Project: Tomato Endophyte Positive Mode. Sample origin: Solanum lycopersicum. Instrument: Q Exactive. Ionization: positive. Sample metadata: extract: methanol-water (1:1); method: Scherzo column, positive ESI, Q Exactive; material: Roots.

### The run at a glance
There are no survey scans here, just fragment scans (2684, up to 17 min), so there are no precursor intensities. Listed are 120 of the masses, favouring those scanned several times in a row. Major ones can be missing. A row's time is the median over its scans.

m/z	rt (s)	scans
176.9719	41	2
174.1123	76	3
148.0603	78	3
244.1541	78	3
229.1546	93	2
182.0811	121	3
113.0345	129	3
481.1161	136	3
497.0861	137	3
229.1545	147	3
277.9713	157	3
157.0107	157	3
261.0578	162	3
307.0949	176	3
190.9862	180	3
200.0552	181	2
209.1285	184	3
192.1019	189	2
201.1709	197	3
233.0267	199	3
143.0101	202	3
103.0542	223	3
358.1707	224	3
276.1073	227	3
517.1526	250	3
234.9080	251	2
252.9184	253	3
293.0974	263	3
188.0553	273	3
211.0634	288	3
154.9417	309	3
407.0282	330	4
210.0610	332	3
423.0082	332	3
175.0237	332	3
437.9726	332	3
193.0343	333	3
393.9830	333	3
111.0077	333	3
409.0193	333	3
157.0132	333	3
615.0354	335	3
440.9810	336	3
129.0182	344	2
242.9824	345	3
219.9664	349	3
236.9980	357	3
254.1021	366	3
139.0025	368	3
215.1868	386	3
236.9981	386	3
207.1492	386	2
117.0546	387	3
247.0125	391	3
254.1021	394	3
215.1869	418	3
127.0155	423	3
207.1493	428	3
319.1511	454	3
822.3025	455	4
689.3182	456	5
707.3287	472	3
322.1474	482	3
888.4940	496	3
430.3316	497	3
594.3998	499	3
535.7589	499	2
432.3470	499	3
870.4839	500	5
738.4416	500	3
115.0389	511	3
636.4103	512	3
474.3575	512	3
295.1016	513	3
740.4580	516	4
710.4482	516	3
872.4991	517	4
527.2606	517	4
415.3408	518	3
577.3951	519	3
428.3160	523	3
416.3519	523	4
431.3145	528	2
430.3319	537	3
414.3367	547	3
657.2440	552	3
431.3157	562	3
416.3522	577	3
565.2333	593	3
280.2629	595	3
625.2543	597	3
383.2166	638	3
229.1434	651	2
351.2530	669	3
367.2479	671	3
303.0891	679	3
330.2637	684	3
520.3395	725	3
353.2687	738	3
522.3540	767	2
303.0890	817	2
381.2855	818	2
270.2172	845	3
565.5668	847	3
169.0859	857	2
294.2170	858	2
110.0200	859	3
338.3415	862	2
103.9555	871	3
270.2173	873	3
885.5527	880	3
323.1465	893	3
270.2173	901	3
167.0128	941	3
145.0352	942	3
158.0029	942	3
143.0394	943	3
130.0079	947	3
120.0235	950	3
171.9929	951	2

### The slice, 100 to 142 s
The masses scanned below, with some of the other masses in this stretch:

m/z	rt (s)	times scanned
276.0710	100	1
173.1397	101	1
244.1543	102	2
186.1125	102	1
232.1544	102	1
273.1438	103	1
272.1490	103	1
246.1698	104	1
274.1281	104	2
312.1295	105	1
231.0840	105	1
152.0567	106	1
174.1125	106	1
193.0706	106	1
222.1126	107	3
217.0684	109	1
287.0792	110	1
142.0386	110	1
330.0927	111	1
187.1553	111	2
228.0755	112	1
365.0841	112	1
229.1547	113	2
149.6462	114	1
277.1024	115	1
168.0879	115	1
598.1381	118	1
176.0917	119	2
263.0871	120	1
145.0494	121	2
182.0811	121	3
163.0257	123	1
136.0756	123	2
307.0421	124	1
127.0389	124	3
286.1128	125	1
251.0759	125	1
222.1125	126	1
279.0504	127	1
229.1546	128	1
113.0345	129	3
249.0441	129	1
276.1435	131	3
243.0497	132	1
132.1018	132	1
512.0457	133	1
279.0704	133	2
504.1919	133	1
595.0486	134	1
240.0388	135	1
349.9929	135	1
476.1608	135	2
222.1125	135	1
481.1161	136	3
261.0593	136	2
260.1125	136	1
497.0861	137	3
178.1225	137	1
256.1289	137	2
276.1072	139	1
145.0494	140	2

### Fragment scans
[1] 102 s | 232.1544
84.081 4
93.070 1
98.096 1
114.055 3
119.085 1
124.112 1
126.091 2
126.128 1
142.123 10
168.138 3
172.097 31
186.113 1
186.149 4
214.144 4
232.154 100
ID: Ion formula C11H22NO4+; adduct and structure open.
Assigned peaks: 84.081 C5H10N+; 114.055 C5H8NO2+; 126.091 C7H12NO+; 142.123 C8H16NO+ (loss of C3H6O3); 168.138 C10H18NO+ (loss of CH2O2 + H2O); 172.097 C8H14NO3+ (loss of C3H8O); 186.149 C10H20NO2+ (loss of CH2O2); 214.144 C11H20NO3+ (loss of H2O); 232.154 C11H22NO4+ (precursor)

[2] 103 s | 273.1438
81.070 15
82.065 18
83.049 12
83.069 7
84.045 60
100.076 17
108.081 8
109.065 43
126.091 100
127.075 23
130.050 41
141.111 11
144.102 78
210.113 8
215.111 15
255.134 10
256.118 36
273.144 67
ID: C12H21N2O5+; most likely C12H20N2O5 as [M+H]+. No structure assigned. Class: Carboxylic acids and derivatives.
Assigned peaks: 81.070 C6H9+; 82.065 C5H8N+; 83.049 C5H7O+; 84.045 C4H6NO+; 100.076 C5H10NO+; 108.081 C7H10N+; 109.065 C7H9O+; 126.091 C7H12NO+; 127.075 C7H11O2+; 130.050 C5H8NO3+; 144.102 C7H14NO2+; 210.113 C11H16NO3+ (loss of CH5NO2); 255.134 C12H19N2O4+ (loss of H2O); 256.118 C12H18NO5+ (loss of NH3); 273.144 C12H21N2O5+ (precursor)

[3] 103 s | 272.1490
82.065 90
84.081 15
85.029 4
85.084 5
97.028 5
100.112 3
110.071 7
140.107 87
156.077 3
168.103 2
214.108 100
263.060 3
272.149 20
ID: Best ion formula, uncertain: C13H22NO5+.
Assigned peaks: 82.065 C5H8N+; 84.081 C5H10N+; 85.029 C4H5O2+; 97.028 C5H5O2+; 140.107 C8H14NO+; 214.108 C10H16NO4+ (loss of C3H6O); 272.149 C13H22NO5+ (precursor)

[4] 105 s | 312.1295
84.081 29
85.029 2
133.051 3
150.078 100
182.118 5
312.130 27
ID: C12H18N5O5+; most likely C12H17N5O5 as [M+H]+. No structure assigned.
Assigned peaks: 84.081 C5H10N+; 150.078 C6H8N5+; 182.118 C10H16NO2+; 312.130 C12H18N5O5+ (precursor)

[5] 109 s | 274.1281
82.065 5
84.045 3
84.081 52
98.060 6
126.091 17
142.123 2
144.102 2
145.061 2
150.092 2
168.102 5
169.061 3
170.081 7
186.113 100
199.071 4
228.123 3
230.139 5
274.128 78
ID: Best ion formula, uncertain: C12H20NO6+.
Assigned peaks: 82.065 C5H8N+; 84.081 C5H10N+; 98.060 C5H8NO+; 126.091 C7H12NO+; 168.102 C9H14NO2+; 170.081 C8H12NO3+; 186.113 C9H16NO3+ (loss of C3H4O3); 230.139 C11H20NO4+ (loss of CO2); 274.128 C12H20NO6+ (precursor)

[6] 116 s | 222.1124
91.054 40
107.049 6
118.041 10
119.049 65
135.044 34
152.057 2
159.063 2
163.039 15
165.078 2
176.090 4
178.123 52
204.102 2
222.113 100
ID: Ion formula C12H16NO3+; adduct and structure open.
Assigned peaks: 91.054 C7H7+; 107.049 C7H7O+; 118.041 C8H6O+•; 119.049 C8H7O+; 135.044 C8H7O2+ (loss of C4H9NO); 163.039 C9H7O3+ (loss of C3H9N); 178.123 C11H16NO+ (loss of CO2); 222.113 C12H16NO3+ (precursor)

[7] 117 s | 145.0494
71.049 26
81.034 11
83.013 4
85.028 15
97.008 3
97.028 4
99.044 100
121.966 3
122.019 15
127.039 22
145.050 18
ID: Ion formula C6H9O4+; adduct and structure open.
Assigned peaks: 71.049 C4H7O+ (loss of C2H2O3); 81.034 C5H5O+ (loss of CH2O2 + H2O); 85.028 C4H5O2+ (loss of C2H4O2); 99.044 C5H7O2+ (loss of CH2O2); 127.039 C6H7O3+ (loss of H2O); 145.050 C6H9O4+ (precursor)

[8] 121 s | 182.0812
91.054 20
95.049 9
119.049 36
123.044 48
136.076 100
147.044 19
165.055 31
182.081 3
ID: Ion formula C9H12NO3+; adduct and structure open. Class: Carboxylic acids and derivatives.
Assigned peaks: 91.054 C7H7+ (loss of C2H5NO3); 95.049 C6H7O+ (loss of C3H5NO2); 119.049 C8H7O+ (loss of CH5NO2); 123.044 C7H7O2+ (loss of C2H5NO); 136.076 C8H10NO+ (loss of CH2O2); 147.044 C9H7O2+ (loss of H2O + NH3); 165.055 C9H9O3+ (loss of NH3); 182.081 C9H12NO3+ (precursor)

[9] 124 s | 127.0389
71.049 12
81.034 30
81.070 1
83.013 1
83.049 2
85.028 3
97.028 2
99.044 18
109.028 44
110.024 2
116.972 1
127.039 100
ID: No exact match. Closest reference: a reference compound, Cc1cc(O)c(C)o1 ([M+H]+ 113.0597), shifted by +13.9793 (+O -H2). (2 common, 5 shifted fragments) So [M+H]+ of C6H6O3. Likely change: CH2 oxidized to a carbonyl. The scaffold is a hypothesis.
Assigned peaks: 71.049 C4H7O+ (loss of C2O2); 81.034 C5H5O+ (loss of CH2O2); 83.013 C4H3O2+ (loss of C2H4O); 85.028 C4H5O2+ (loss of C2H2O); 99.044 C5H7O2+ (loss of CO); 109.028 C6H5O2+ (loss of H2O); 127.039 C6H7O3+ (precursor)

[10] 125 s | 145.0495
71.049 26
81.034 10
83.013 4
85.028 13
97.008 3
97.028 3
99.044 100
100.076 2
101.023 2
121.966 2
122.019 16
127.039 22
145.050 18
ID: Ion formula C6H9O4+; adduct and structure open.
Assigned peaks: 71.049 C4H7O+ (loss of C2H2O3); 81.034 C5H5O+ (loss of CH2O2 + H2O); 83.013 C4H3O2+ (loss of C2H6O2); 85.028 C4H5O2+ (loss of C2H4O2); 99.044 C5H7O2+ (loss of CH2O2); 127.039 C6H7O3+ (loss of H2O); 145.050 C6H9O4+ (precursor)

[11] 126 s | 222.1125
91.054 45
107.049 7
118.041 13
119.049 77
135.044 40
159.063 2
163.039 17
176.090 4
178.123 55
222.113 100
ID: Ion formula C12H16NO3+; adduct and structure open.
Assigned peaks: 91.054 C7H7+; 107.049 C7H7O+; 118.041 C8H6O+•; 119.049 C8H7O+; 135.044 C8H7O2+ (loss of C4H9NO); 163.039 C9H7O3+ (loss of C3H9N); 178.123 C11H16NO+ (loss of CO2); 222.113 C12H16NO3+ (precursor)

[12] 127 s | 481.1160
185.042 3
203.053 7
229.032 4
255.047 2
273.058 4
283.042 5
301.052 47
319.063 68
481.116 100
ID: C16H26NaO15+; most likely C16H26O15 as [M+Na]+. No structure assigned.
Assigned peaks: 185.042 C6H10NaO5+; 203.053 C6H12NaO6+; 229.032 C7H10NaO7+; 273.058 C9H14NaO8+; 283.042 C10H12NaO8+; 301.052 C10H14NaO9+; 319.063 C10H16NaO10+; 481.116 C16H26NaO15+ (precursor)

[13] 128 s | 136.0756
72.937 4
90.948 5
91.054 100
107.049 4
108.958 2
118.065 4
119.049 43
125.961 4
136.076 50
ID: Ion formula C8H10NO+; adduct and structure open. May be an in-source fragment.
Assigned peaks: 91.054 C7H7+ (loss of CH3NO); 107.049 C7H7O+ (loss of CH3N); 118.065 C8H8N+ (loss of H2O); 119.049 C8H7O+ (loss of NH3); 136.076 C8H10NO+ (precursor)

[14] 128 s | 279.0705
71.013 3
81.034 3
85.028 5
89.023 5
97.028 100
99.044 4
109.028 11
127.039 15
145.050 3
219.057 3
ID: Ion formula C10H15O9+; adduct and structure open.
Assigned peaks: 85.028 C4H5O2+; 89.023 C3H5O3+; 97.028 C5H5O2+; 109.028 C6H5O2+; 127.039 C6H7O3+

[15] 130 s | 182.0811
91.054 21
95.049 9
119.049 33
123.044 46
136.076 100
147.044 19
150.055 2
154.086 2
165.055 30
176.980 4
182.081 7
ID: Level 2: Tyrosine | C9H11NO3 | [M+H]+ | O=C(O)C(N)Cc1ccc(O)cc1 A positional isomer or stereoisomer could give the same spectrum. Compound class: Organic acids and derivatives > Carboxylic acids and derivatives.
Assigned peaks: 91.054 C7H7+ (loss of C2H5NO3); 95.049 C6H7O+ (loss of C3H5NO2); 119.049 C8H7O+ (loss of CH5NO2); 123.044 C7H7O2+ (loss of C2H5NO); 136.076 C8H10NO+ (loss of CH2O2); 147.044 C9H7O2+ (loss of H2O + NH3); 165.055 C9H9O3+ (loss of NH3); 182.081 C9H12NO3+ (precursor)

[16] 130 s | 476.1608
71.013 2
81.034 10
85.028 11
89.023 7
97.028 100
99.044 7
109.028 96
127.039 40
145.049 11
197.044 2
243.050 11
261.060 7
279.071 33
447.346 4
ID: Comes out with scan 12, and the two masses fit one molecule, C16H26O15, as [M+Na]+ there and [M+NH4]+ here. The ion is then C16H30NO15+.
Candidates for C16H26O15 [M+NH4]+, with the chance of each: O=C(O)CC(O)C(=O)OCC1(OC2OC(CO)C(O)C(O)C2O)OC(CO)C(O)C1O 11%; O=C(O)CC(O)C(=O)OCC1OC(OC2(CO)OC(CO)C(O)C2O)C(O)C(O)C1O (in silico) 8%; O=C(O)CC(O)C(=O)OCC1OC(O)C(O)C(O)C1OC1OC(CO)C(O)C(O)C1O 7%; other 74%
Assigned peaks: 81.034 C5H5O+; 85.028 C4H5O2+; 89.023 C3H5O3+; 97.028 C5H5O2+; 99.044 C5H7O2+; 109.028 C6H5O2+; 127.039 C6H7O3+; 145.049 C6H9O4+; 243.050 C10H11O7+; 261.060 C10H13O8+; 279.071 C10H15O9+

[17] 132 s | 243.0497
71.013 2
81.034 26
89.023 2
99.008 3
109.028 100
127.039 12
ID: Ion formula C10H11O7+; adduct and structure open.
Assigned peaks: 81.034 C5H5O+; 109.028 C6H5O2+; 127.039 C6H7O3+

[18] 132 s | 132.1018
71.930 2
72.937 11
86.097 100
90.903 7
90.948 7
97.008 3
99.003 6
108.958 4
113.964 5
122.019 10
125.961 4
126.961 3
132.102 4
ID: C6H14NO2+; most likely C6H13NO2 as [M+H]+. No structure assigned. Class: Carboxylic acids and derivatives.
Candidates for C6H13NO2 [M+H]+, with the chance of each: Isoleucine, CCC(C)C(N)C(=O)O 30%; Leucine, CC(C)CC(N)C(=O)O 6%; other 64%
Assigned peaks: 86.097 C5H12N+ (loss of CH2O2); 132.102 C6H14NO2+ (precursor)

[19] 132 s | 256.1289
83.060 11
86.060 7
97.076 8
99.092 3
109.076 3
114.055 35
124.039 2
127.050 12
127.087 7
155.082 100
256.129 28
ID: Ion formula C11H18N3O4+; adduct and structure open. Class: Carboxylic acids and derivatives.
Assigned peaks: 83.060 C4H7N2+; 86.060 C4H8NO+; 97.076 C5H9N2+; 114.055 C5H8NO2+; 127.050 C5H7N2O2+; 127.087 C6H11N2O+; 155.082 C7H11N2O2+; 256.129 C11H18N3O4+ (precursor)

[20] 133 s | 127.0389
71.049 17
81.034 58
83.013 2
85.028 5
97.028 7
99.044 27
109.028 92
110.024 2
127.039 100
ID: Level 3: related to the [M+H]+ ion of a known compound, Cc1cc(O)c(C)o1, with +O -H2 (+13.9793 Da). (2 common, 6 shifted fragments) That gives C6H6O3 ([M+H]+). Likely change: CH2 oxidized to a carbonyl. The scaffold is a hypothesis.
Assigned peaks: 71.049 C4H7O+ (loss of C2O2); 81.034 C5H5O+ (loss of CH2O2); 83.013 C4H3O2+ (loss of C2H4O); 85.028 C4H5O2+ (loss of C2H2O); 99.044 C5H7O2+ (loss of CO); 109.028 C6H5O2+ (loss of H2O); 127.039 C6H7O3+ (precursor)

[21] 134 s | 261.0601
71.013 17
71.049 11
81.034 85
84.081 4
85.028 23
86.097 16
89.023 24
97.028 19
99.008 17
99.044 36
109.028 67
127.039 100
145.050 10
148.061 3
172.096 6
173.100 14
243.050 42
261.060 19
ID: Level 4: C10H13O8+.
Assigned peaks: 71.013 C3H3O2+; 71.049 C4H7O+; 81.034 C5H5O+; 85.028 C4H5O2+; 89.023 C3H5O3+; 97.028 C5H5O2+; 99.008 C4H3O3+; 99.044 C5H7O2+; 109.028 C6H5O2+; 127.039 C6H7O3+; 145.050 C6H9O4+; 243.050 C10H11O7+ (loss of H2O); 261.060 C10H13O8+ (precursor)

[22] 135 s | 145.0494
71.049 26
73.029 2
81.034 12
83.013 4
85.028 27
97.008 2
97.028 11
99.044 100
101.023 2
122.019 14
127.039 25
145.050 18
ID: Ion formula C6H9O4+; adduct and structure open.
Assigned peaks: 71.049 C4H7O+ (loss of C2H2O3); 81.034 C5H5O+ (loss of CH2O2 + H2O); 85.028 C4H5O2+ (loss of C2H4O2); 97.028 C5H5O2+ (loss of CH4O2); 99.044 C5H7O2+ (loss of CH2O2); 127.039 C6H7O3+ (loss of H2O); 145.050 C6H9O4+ (precursor)

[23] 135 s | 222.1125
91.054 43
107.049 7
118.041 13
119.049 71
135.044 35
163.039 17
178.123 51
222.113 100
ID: Ion formula C12H16NO3+; adduct and structure open.
Assigned peaks: 91.054 C7H7+; 107.049 C7H7O+; 118.041 C8H6O+•; 119.049 C8H7O+; 135.044 C8H7O2+ (loss of C4H9NO); 163.039 C9H7O3+ (loss of C3H9N); 178.123 C11H16NO+ (loss of CO2); 222.113 C12H16NO3+ (precursor)

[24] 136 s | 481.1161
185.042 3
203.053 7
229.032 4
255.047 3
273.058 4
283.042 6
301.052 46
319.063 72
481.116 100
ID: C16H26NaO15+; most likely C16H26O15 as [M+Na]+. No structure assigned.
Assigned peaks: 203.053 C6H12NaO6+; 229.032 C7H10NaO7+; 255.047 C9H12NaO7+; 273.058 C9H14NaO8+; 283.042 C10H12NaO8+; 301.052 C10H14NaO9+; 319.063 C10H16NaO10+; 481.116 C16H26NaO15+ (precursor)

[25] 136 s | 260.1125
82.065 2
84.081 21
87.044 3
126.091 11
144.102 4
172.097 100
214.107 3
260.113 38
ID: Ion formula C11H18NO6+; adduct and structure open.
Assigned peaks: 84.081 C5H10N+; 126.091 C7H12NO+; 172.097 C8H14NO3+ (loss of C3H4O3); 260.113 C11H18NO6+ (precursor)

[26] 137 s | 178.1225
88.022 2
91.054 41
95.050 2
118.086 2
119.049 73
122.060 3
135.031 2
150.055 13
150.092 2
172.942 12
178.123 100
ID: Ion formula C11H16NO+; adduct and structure open.
Candidates for C11H16NO [M]+, with the chance of each: [(E)-2-(4-hydroxyphenyl)ethenyl]-trimethylazanium, C[N+](C)(C)C=Cc1ccc(O)cc1 12%; trimethyl(phenacyl)azanium, C[N+](C)(C)CC(=O)c1ccccc1 10%; trimethyl-(4-methylbenzoyl)azanium, Cc1ccc(C(=O)[N+](C)(C)C)cc1 6%; (2-formylphenyl)methyl-trimethylazanium, C[N+](C)(C)Cc1ccccc1C=O 5%; other 67%
Assigned peaks: 91.054 C7H7+ (loss of C4H9NO); 119.049 C8H7O+ (loss of C3H9N); 122.060 C7H8NO+ (loss of C4H8); 178.123 C11H16NO+ (precursor)

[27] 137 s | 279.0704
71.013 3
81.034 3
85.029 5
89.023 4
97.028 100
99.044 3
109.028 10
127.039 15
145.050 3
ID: Ion formula C10H15O9+; adduct and structure open.
Assigned peaks: 85.029 C4H5O2+; 89.023 C3H5O3+; 97.028 C5H5O2+; 109.028 C6H5O2+; 127.039 C6H7O3+

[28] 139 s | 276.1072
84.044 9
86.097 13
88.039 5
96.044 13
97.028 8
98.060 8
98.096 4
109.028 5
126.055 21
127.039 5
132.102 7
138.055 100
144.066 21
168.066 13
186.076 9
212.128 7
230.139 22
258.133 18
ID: Ion formula C11H18NO7+; adduct and structure open.
Candidates, with the chance of each: CC(O)=NC1C2OCC(O2)C(O)C1OC(C)C(=O)O as [M+H]+ 18%; N-Acetylmuramic Acid, CC(=O)NC1C(O)OC(CO)C(O)C1OC(C)C(=O)O as [M+H-H2O]+ 16%; other 66%
Assigned peaks: 84.044 C4H6NO+; 86.097 C5H12N+; 88.039 C3H6NO2+; 96.044 C5H6NO+; 97.028 C5H5O2+; 98.060 C5H8NO+; 109.028 C6H5O2+; 126.055 C6H8NO2+; 127.039 C6H7O3+; 132.102 C6H14NO2+; 138.055 C7H8NO2+; 144.066 C6H10NO3+; 168.066 C8H10NO3+; 186.076 C8H12NO4+ (loss of C3H6O3)

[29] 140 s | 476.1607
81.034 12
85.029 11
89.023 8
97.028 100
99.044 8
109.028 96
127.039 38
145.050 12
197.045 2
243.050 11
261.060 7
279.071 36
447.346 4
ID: This mass peaks at the same time as that of scan 12, and the two masses fit one molecule, C16H26O15, as [M+Na]+ there and [M+NH4]+ here. So this ion is probably C16H30NO15+.
Candidates for C16H26O15 [M+NH4]+, with the chance of each: O=C(O)CC(O)C(=O)OCC1(OC2OC(CO)C(O)C(O)C2O)OC(CO)C(O)C1O 11%; O=C(O)CC(O)C(=O)OCC1OC(OC2(CO)OC(CO)C(O)C2O)C(O)C(O)C1O (in silico) 8%; O=C(O)CC(O)C(=O)OCC1OC(O)C(O)C(O)C1OC1OC(CO)C(O)C(O)C1O 7%; other 74%
Assigned peaks: 81.034 C5H5O+; 85.029 C4H5O2+; 89.023 C3H5O3+; 97.028 C5H5O2+; 99.044 C5H7O2+; 109.028 C6H5O2+; 127.039 C6H7O3+; 145.050 C6H9O4+; 243.050 C10H11O7+; 261.060 C10H13O8+; 279.071 C10H15O9+

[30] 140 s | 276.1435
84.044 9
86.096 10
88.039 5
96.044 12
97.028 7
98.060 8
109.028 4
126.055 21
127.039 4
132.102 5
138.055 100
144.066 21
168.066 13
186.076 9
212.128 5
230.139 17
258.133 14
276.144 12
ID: Ion formula C12H22NO6+; adduct and structure open.
Candidates, with the chance of each: CC(=O)NC1C(OC2CCC2)OC(CO)C(O)C1O as [M+H]+ 18%; CC(C)CC(NC(C=O)C(O)C(O)C(O)CO)C(=O)O as [M+H-H2O]+ 9%; other 73%
Assigned peaks: 84.044 C4H6NO+; 86.096 C5H12N+; 88.039 C3H6NO2+; 96.044 C5H6NO+; 97.028 C5H5O2+; 98.060 C5H8NO+; 109.028 C6H5O2+; 126.055 C6H8NO2+; 127.039 C6H7O3+; 132.102 C6H14NO2+; 138.055 C7H8NO2+; 144.066 C6H10NO3+; 186.076 C8H12NO4+ (loss of C4H10O2); 212.128 C11H18NO3+ (loss of CH2O2 + H2O); 230.139 C11H20NO4+ (loss of CH2O2); 258.133 C12H20NO5+ (loss of H2O); 276.144 C12H22NO6+ (precursor)

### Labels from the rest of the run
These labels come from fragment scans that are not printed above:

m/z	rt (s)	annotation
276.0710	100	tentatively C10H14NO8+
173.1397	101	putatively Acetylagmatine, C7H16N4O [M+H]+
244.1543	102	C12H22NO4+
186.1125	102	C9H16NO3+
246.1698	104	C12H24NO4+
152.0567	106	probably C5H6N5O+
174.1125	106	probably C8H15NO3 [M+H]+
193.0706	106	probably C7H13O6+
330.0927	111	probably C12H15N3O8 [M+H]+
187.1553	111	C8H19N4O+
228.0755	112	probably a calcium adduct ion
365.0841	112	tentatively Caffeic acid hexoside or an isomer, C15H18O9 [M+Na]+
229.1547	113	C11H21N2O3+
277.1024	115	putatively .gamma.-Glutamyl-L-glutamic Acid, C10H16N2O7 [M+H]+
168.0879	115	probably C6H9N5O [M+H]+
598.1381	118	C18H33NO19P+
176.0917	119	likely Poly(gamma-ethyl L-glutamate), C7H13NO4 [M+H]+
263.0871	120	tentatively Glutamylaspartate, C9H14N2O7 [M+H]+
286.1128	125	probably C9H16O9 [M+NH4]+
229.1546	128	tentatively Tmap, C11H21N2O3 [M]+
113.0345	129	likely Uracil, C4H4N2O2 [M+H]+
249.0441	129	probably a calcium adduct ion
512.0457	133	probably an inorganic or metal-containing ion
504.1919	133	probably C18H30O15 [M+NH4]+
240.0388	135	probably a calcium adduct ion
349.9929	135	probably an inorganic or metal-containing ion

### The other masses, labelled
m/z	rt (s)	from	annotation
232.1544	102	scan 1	C11H22NO4+
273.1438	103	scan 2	probably C12H20N2O5 [M+H]+
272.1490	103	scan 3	tentatively C13H22NO5+
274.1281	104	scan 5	tentatively C12H20NO6+
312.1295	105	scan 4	probably C12H17N5O5 [M+H]+
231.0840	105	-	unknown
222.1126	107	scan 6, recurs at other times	C12H16NO3+ (perhaps background, or a peak's tail)
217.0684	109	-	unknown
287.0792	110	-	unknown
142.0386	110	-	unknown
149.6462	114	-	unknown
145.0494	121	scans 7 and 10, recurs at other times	C6H9O4+ (perhaps background, or a peak's tail)
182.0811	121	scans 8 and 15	putatively Tyrosine, C9H11NO3 [M+H]+
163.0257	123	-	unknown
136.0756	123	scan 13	C8H10NO+
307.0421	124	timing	probably [M+K]+ of the molecule that gives 286.1128 (C9H16O9)
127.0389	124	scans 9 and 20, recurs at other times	probably C6H6O3 [M+H]+ (perhaps background, or a peak's tail)
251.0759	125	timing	probably [M+H-H2O]+ of the molecule that gives 286.1128 (C9H16O9)
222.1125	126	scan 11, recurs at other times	C12H16NO3+ (perhaps background, or a peak's tail)
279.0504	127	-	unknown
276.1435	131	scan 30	C12H22NO6+
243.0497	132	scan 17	C10H11O7+
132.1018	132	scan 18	probably C6H13NO2 [M+H]+
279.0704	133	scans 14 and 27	C10H15O9+
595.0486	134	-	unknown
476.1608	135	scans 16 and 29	probably C16H26O15 [M+NH4]+
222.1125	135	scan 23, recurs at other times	C12H16NO3+ (perhaps background, or a peak's tail)
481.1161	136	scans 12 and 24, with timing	probably [M+Na]+ of the molecule that gives 476.1608 (C16H26O15)
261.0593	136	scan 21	C10H13O8+
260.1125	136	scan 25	C11H18NO6+
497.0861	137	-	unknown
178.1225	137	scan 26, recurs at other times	C11H16NO+ (perhaps background, or a peak's tail)
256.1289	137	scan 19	C11H18N3O4+
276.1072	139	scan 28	C11H18NO7+
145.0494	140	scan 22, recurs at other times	C6H9O4+ (perhaps background, or a peak's tail)

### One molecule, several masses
- At 125 s, 3 masses probably come from one molecule, C9H16O9: 286.1128 [M+NH4]+, 307.0421 [M+K]+ and 251.0759 [M+H-H2O]+.
- At 135 s, 2 masses probably come from one molecule, C16H26O15: 476.1608 [M+NH4]+ and 481.1161 [M+Na]+.